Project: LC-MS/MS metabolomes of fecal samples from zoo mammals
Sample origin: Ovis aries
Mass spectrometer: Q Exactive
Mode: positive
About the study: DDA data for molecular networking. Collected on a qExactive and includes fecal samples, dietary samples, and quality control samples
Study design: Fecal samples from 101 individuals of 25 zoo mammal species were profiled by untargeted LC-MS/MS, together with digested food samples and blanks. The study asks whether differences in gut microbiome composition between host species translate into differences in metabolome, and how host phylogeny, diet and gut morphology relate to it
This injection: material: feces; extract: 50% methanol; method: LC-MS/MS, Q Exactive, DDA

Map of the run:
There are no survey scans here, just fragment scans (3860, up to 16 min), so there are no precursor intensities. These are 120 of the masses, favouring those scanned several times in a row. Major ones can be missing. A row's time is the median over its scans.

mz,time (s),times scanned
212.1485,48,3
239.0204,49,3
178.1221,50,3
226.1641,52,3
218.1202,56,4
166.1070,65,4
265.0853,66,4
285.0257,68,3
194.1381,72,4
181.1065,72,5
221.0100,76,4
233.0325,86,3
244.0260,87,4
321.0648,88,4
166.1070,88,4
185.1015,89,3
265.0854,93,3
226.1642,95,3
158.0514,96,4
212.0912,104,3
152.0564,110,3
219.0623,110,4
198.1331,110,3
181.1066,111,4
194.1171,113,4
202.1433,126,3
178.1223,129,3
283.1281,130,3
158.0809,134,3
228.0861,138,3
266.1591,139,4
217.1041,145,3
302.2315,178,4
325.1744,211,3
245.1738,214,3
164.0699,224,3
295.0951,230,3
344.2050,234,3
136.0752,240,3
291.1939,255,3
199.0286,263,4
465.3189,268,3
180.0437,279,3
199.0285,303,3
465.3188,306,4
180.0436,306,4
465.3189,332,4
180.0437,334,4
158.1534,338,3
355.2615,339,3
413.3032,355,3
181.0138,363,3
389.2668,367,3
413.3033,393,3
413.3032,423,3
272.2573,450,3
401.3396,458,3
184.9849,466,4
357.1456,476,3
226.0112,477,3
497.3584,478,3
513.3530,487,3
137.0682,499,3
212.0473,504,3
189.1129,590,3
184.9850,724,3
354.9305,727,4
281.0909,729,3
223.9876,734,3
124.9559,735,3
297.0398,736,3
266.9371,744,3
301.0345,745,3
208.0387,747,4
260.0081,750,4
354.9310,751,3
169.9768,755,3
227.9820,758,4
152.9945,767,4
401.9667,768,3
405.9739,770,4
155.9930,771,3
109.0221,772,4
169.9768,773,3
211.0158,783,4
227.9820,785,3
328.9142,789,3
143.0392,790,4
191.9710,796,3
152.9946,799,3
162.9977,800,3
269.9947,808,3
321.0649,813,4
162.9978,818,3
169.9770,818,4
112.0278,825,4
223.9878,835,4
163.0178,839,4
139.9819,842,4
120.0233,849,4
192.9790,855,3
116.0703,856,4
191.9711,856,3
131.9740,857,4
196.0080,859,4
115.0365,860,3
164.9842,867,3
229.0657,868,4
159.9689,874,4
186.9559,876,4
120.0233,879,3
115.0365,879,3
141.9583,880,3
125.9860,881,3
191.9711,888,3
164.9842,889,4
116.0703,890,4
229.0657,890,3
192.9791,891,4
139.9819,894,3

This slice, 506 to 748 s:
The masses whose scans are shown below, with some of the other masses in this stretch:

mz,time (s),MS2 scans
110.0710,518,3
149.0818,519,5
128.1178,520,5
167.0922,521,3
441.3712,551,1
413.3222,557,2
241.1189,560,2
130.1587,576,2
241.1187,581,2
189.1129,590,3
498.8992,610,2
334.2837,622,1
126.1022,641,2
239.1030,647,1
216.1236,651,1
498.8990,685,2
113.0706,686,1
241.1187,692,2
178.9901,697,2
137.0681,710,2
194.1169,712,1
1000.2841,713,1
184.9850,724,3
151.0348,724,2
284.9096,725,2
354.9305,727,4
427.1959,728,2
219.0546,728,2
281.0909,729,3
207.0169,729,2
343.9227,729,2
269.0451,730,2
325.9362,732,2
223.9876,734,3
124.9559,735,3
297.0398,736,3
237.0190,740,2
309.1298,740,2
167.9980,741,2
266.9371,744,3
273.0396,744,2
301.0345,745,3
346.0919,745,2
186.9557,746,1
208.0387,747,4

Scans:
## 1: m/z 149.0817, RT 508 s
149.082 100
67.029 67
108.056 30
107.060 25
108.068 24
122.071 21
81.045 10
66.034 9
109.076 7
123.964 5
Ion formula C7H9N4+; adduct and structure open.
Peak formulas, by exact mass: m/z 149.082 C7H9N4+ (precursor); m/z 122.071 C6H8N3+ (HCN lost); m/z 109.076 C6H9N2+ (CN2 lost); m/z 108.068 C6H8N2+•; m/z 108.056 C5H6N3+ (C2H3N lost); m/z 107.060 C6H7N2+ (CH2N2 lost); m/z 81.045 C4H5N2+ (C3H4N2 lost); m/z 67.029 C3H3N2+ (C4H6N2 lost); m/z 66.034 C4H4N+ (C3H5N3 lost)

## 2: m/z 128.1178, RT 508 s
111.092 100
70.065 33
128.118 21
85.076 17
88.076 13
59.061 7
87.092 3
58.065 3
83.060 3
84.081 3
Ion formula C6H14N3+; adduct and structure open.
Peak formulas, by exact mass: m/z 128.118 C6H14N3+ (precursor); m/z 111.092 C6H11N2+ (NH3 lost); m/z 85.076 C4H9N2+ (C2H5N lost); m/z 70.065 C4H8N+ (C2H6N2 lost); m/z 59.061 C2H7N2+ (C4H7N lost)
Ranked candidates for C6H13N3 [M+H]+: 2-(2-methyl-4,5-dihydroimidazol-1-yl)ethanamine, CC1=NCCN1CCN (0.10); none of these (0.90)

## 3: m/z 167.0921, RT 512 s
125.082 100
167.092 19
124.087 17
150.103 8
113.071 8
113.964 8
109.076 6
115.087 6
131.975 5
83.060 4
Ion C7H11N4O+, likely [M+H]+ of C7H10N4O; structure open. Likely class: Organonitrogen compounds.
Peak formulas, by exact mass: m/z 167.092 C7H11N4O+ (precursor); m/z 125.082 C5H9N4+ (C2H2O lost); m/z 124.087 C6H10N3+ (HNCO lost); m/z 113.071 C5H9N2O+ (C2H2N2 lost); m/z 109.076 C6H9N2+ (CH2N2O lost); m/z 83.060 C4H7N2+ (C3H4N2O lost)
Ranked candidates for C7H10N4O [M+H]+: CC(=O)Nc1nc(C)nc(C)n1 (in silico) (0.06); CC(=O)Nc1nnc(C)c(C)n1 (in silico) (0.05); N-[6-(methylamino)pyrimidin-4-yl]acetamide, CNc1cc(NC(C)=O)ncn1 (0.04); none of these (0.85)

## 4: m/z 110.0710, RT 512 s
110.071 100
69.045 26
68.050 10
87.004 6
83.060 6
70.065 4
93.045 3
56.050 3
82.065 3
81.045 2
Ion formula C5H8N3+; adduct and structure open.
Peak formulas, by exact mass: m/z 110.071 C5H8N3+ (precursor); m/z 93.045 C5H5N2+ (NH3 lost); m/z 83.060 C4H7N2+ (HCN lost); m/z 81.045 C4H5N2+ (CH3N lost); m/z 70.065 C4H8N+ (CN2 lost); m/z 69.045 C3H5N2+ (C2H3N lost); m/z 68.050 C4H6N+ (CH2N2 lost); m/z 56.050 C3H6N+ (C2H2N2 lost)

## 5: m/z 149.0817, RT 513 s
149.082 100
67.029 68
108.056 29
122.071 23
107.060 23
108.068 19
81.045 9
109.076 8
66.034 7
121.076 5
Ion formula C7H9N4+; adduct and structure open.
Peak formulas, by exact mass: m/z 149.082 C7H9N4+ (precursor); m/z 122.071 C6H8N3+ (HCN lost); m/z 109.076 C6H9N2+ (CN2 lost); m/z 108.068 C6H8N2+•; m/z 108.056 C5H6N3+ (C2H3N lost); m/z 107.060 C6H7N2+ (CH2N2 lost); m/z 81.045 C4H5N2+ (C3H4N2 lost); m/z 67.029 C3H3N2+ (C4H6N2 lost); m/z 66.034 C4H4N+ (C3H5N3 lost)

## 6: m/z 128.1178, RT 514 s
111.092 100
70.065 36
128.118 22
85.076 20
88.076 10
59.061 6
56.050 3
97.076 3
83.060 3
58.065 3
Ion formula C6H14N3+; adduct and structure open.
Peak formulas, by exact mass: m/z 128.118 C6H14N3+ (precursor); m/z 111.092 C6H11N2+ (NH3 lost); m/z 85.076 C4H9N2+ (C2H5N lost); m/z 70.065 C4H8N+ (C2H6N2 lost); m/z 59.061 C2H7N2+ (C4H7N lost)
Ranked candidates for C6H13N3 [M+H]+: 2-(2-methyl-4,5-dihydroimidazol-1-yl)ethanamine, CC1=NCCN1CCN (0.10); none of these (0.90)

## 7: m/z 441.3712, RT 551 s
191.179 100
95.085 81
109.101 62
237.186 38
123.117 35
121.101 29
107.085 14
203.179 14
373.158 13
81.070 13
Ion formula C30H49O2+; adduct and structure open. Likely class: Prenol lipids.
Peak formulas, by exact mass: m/z 237.186 C15H25O2+; m/z 203.179 C15H23+; m/z 191.179 C14H23+; m/z 123.117 C9H15+; m/z 121.101 C9H13+; m/z 109.101 C8H13+; m/z 107.085 C8H11+; m/z 95.085 C7H11+; m/z 81.070 C6H9+

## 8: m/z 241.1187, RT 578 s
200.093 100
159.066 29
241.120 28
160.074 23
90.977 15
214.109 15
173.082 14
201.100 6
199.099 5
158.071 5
Best ion formula, uncertain: C12H13N6+.
Peak formulas, by exact mass: m/z 241.120 C12H13N6+ (precursor); m/z 214.109 C11H12N5+ (HCN lost); m/z 200.093 C10H10N5+ (C2H3N lost); m/z 173.082 C9H9N4+ (C3H4N2 lost); m/z 160.074 C8H8N4+•; m/z 159.066 C8H7N4+ (C4H6N2 lost); m/z 158.071 C9H8N3+ (C3H5N3 lost)

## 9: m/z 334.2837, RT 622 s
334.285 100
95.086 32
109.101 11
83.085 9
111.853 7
Ion formula C20H36N3O+; adduct and structure open.
Peak formulas, by exact mass: m/z 334.285 C20H36N3O+ (precursor); m/z 109.101 C8H13+; m/z 95.086 C7H11+; m/z 83.085 C6H11+
Ranked candidates for C20H35N3O [M+H]+: CN1C(=O)C(CCC2CCCCC2)(CC2(C)CCCCC2)N=C1N (0.28); N,N-bis(cyanomethyl)hexadecanamide, CCCCCCCCCCCCCCCC(=O)N(CC#N)CC#N (0.13); CN1C(=O)C(CCCC2CCCCC2)(CC2CCCCC2)N=C1N (0.05); CC1CCCC(CC2(CCC3CCCCC3)N=C(N)N(C)C2=O)C1 (0.04); CCC=C(C)CCC=C(C)CCCn1cc(COCCCC)nn1 (0.04); none of these (0.46)

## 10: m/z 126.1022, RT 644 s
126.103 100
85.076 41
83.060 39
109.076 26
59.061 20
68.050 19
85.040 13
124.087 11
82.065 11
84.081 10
Ion formula C6H12N3+; adduct and structure open.
Peak formulas, by exact mass: m/z 126.103 C6H12N3+ (precursor); m/z 109.076 C6H9N2+ (NH3 lost); m/z 85.076 C4H9N2+ (C2H3N lost); m/z 84.081 C5H10N+ (CH2N2 lost); m/z 83.060 C4H7N2+ (C2H5N lost); m/z 82.065 C5H8N+ (CH4N2 lost); m/z 68.050 C4H6N+ (C2H6N2 lost); m/z 59.061 C2H7N2+ (C4H5N lost)

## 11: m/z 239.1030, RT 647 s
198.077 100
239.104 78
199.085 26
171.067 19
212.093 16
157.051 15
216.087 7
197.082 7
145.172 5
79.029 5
Best ion formula, uncertain: C12H11N6+.
Peak formulas, by exact mass: m/z 239.104 C12H11N6+ (precursor); m/z 212.093 C11H10N5+ (HCN lost); m/z 199.085 C10H9N5+•; m/z 198.077 C10H8N5+ (C2H3N lost); m/z 197.082 C11H9N4+ (CH2N2 lost); m/z 171.067 C9H7N4+ (C3H4N2 lost); m/z 157.051 C8H5N4+ (C4H6N2 lost); m/z 79.029 C4H3N2+

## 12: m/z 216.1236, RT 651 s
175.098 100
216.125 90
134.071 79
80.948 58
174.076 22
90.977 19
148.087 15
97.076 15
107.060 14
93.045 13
Ion formula C11H14N5+; adduct and structure open.
Peak formulas, by exact mass: m/z 216.125 C11H14N5+ (precursor); m/z 175.098 C9H11N4+ (C2H3N lost); m/z 174.076 C8H8N5+ (C3H6 lost); m/z 148.087 C8H10N3+ (C3H4N2 lost); m/z 134.071 C7H8N3+ (C4H6N2 lost); m/z 107.060 C6H7N2+; m/z 97.076 C5H9N2+; m/z 93.045 C5H5N2+

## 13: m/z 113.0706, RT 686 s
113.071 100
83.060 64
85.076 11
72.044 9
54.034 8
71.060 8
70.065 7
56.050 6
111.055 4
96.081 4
Ion formula C5H9N2O+; adduct and structure open.
Peak formulas, by exact mass: m/z 113.071 C5H9N2O+ (precursor); m/z 85.076 C4H9N2+ (CO lost); m/z 83.060 C4H7N2+ (CH2O lost); m/z 72.044 C3H6NO+ (C2H3N lost); m/z 71.060 C3H7N2+ (C2H2O lost); m/z 70.065 C4H8N+ (HNCO lost); m/z 56.050 C3H6N+ (C2H3NO lost); m/z 54.034 C3H4N+ (C2H5NO lost)

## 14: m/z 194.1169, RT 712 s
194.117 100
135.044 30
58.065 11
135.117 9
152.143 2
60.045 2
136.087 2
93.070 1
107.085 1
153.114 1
Ion formula C11H16NO2+; adduct and structure open.
Peak formulas, by exact mass: m/z 194.117 C11H16NO2+ (precursor); m/z 135.117 C10H15+ (CHNO2 lost); m/z 135.044 C8H7O2+ (C3H9N lost); m/z 60.045 C2H6NO+; m/z 58.065 C3H8N+

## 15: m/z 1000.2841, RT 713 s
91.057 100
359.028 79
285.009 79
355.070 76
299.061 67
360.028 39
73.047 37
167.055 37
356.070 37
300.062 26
Likely siloxane background ion.

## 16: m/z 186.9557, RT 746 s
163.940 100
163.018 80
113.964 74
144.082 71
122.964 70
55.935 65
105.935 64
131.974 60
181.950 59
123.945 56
Likely inorganic or metal-containing ion.

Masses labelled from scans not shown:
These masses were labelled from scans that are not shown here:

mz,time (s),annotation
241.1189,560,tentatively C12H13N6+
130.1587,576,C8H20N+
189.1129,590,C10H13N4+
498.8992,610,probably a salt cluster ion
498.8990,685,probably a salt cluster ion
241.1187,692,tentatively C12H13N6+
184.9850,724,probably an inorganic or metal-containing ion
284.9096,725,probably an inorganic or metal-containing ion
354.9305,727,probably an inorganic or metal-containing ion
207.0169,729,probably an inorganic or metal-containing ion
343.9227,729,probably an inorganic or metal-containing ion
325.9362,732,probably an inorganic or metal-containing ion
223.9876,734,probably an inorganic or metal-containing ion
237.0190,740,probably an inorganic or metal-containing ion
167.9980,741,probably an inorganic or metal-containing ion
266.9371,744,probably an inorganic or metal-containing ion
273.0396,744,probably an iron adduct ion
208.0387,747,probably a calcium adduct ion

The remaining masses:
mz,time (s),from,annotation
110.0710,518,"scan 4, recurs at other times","C5H8N3+ (perhaps background, or a peak's tail)"
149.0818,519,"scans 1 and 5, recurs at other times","C7H9N4+ (perhaps background, or a peak's tail)"
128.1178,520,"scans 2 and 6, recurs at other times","C6H14N3+ (perhaps background, or a peak's tail)"
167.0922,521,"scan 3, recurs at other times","probably C7H10N4O [M+H]+ (perhaps background, or a peak's tail)"
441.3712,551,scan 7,C30H49O2+
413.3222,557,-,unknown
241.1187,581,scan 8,tentatively C12H13N6+
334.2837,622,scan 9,C20H36N3O+
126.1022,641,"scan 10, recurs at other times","C6H12N3+ (perhaps background, or a peak's tail)"
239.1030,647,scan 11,tentatively C12H11N6+
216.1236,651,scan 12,C11H14N5+
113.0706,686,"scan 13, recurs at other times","C5H9N2O+ (perhaps background, or a peak's tail)"
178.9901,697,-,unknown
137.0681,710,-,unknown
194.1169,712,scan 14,C11H16NO2+
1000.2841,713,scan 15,probably a siloxane background ion
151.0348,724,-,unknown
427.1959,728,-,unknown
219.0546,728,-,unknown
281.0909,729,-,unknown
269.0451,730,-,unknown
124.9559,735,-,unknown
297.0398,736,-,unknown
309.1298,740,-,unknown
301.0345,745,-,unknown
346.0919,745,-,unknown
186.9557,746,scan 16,probably an inorganic or metal-containing ion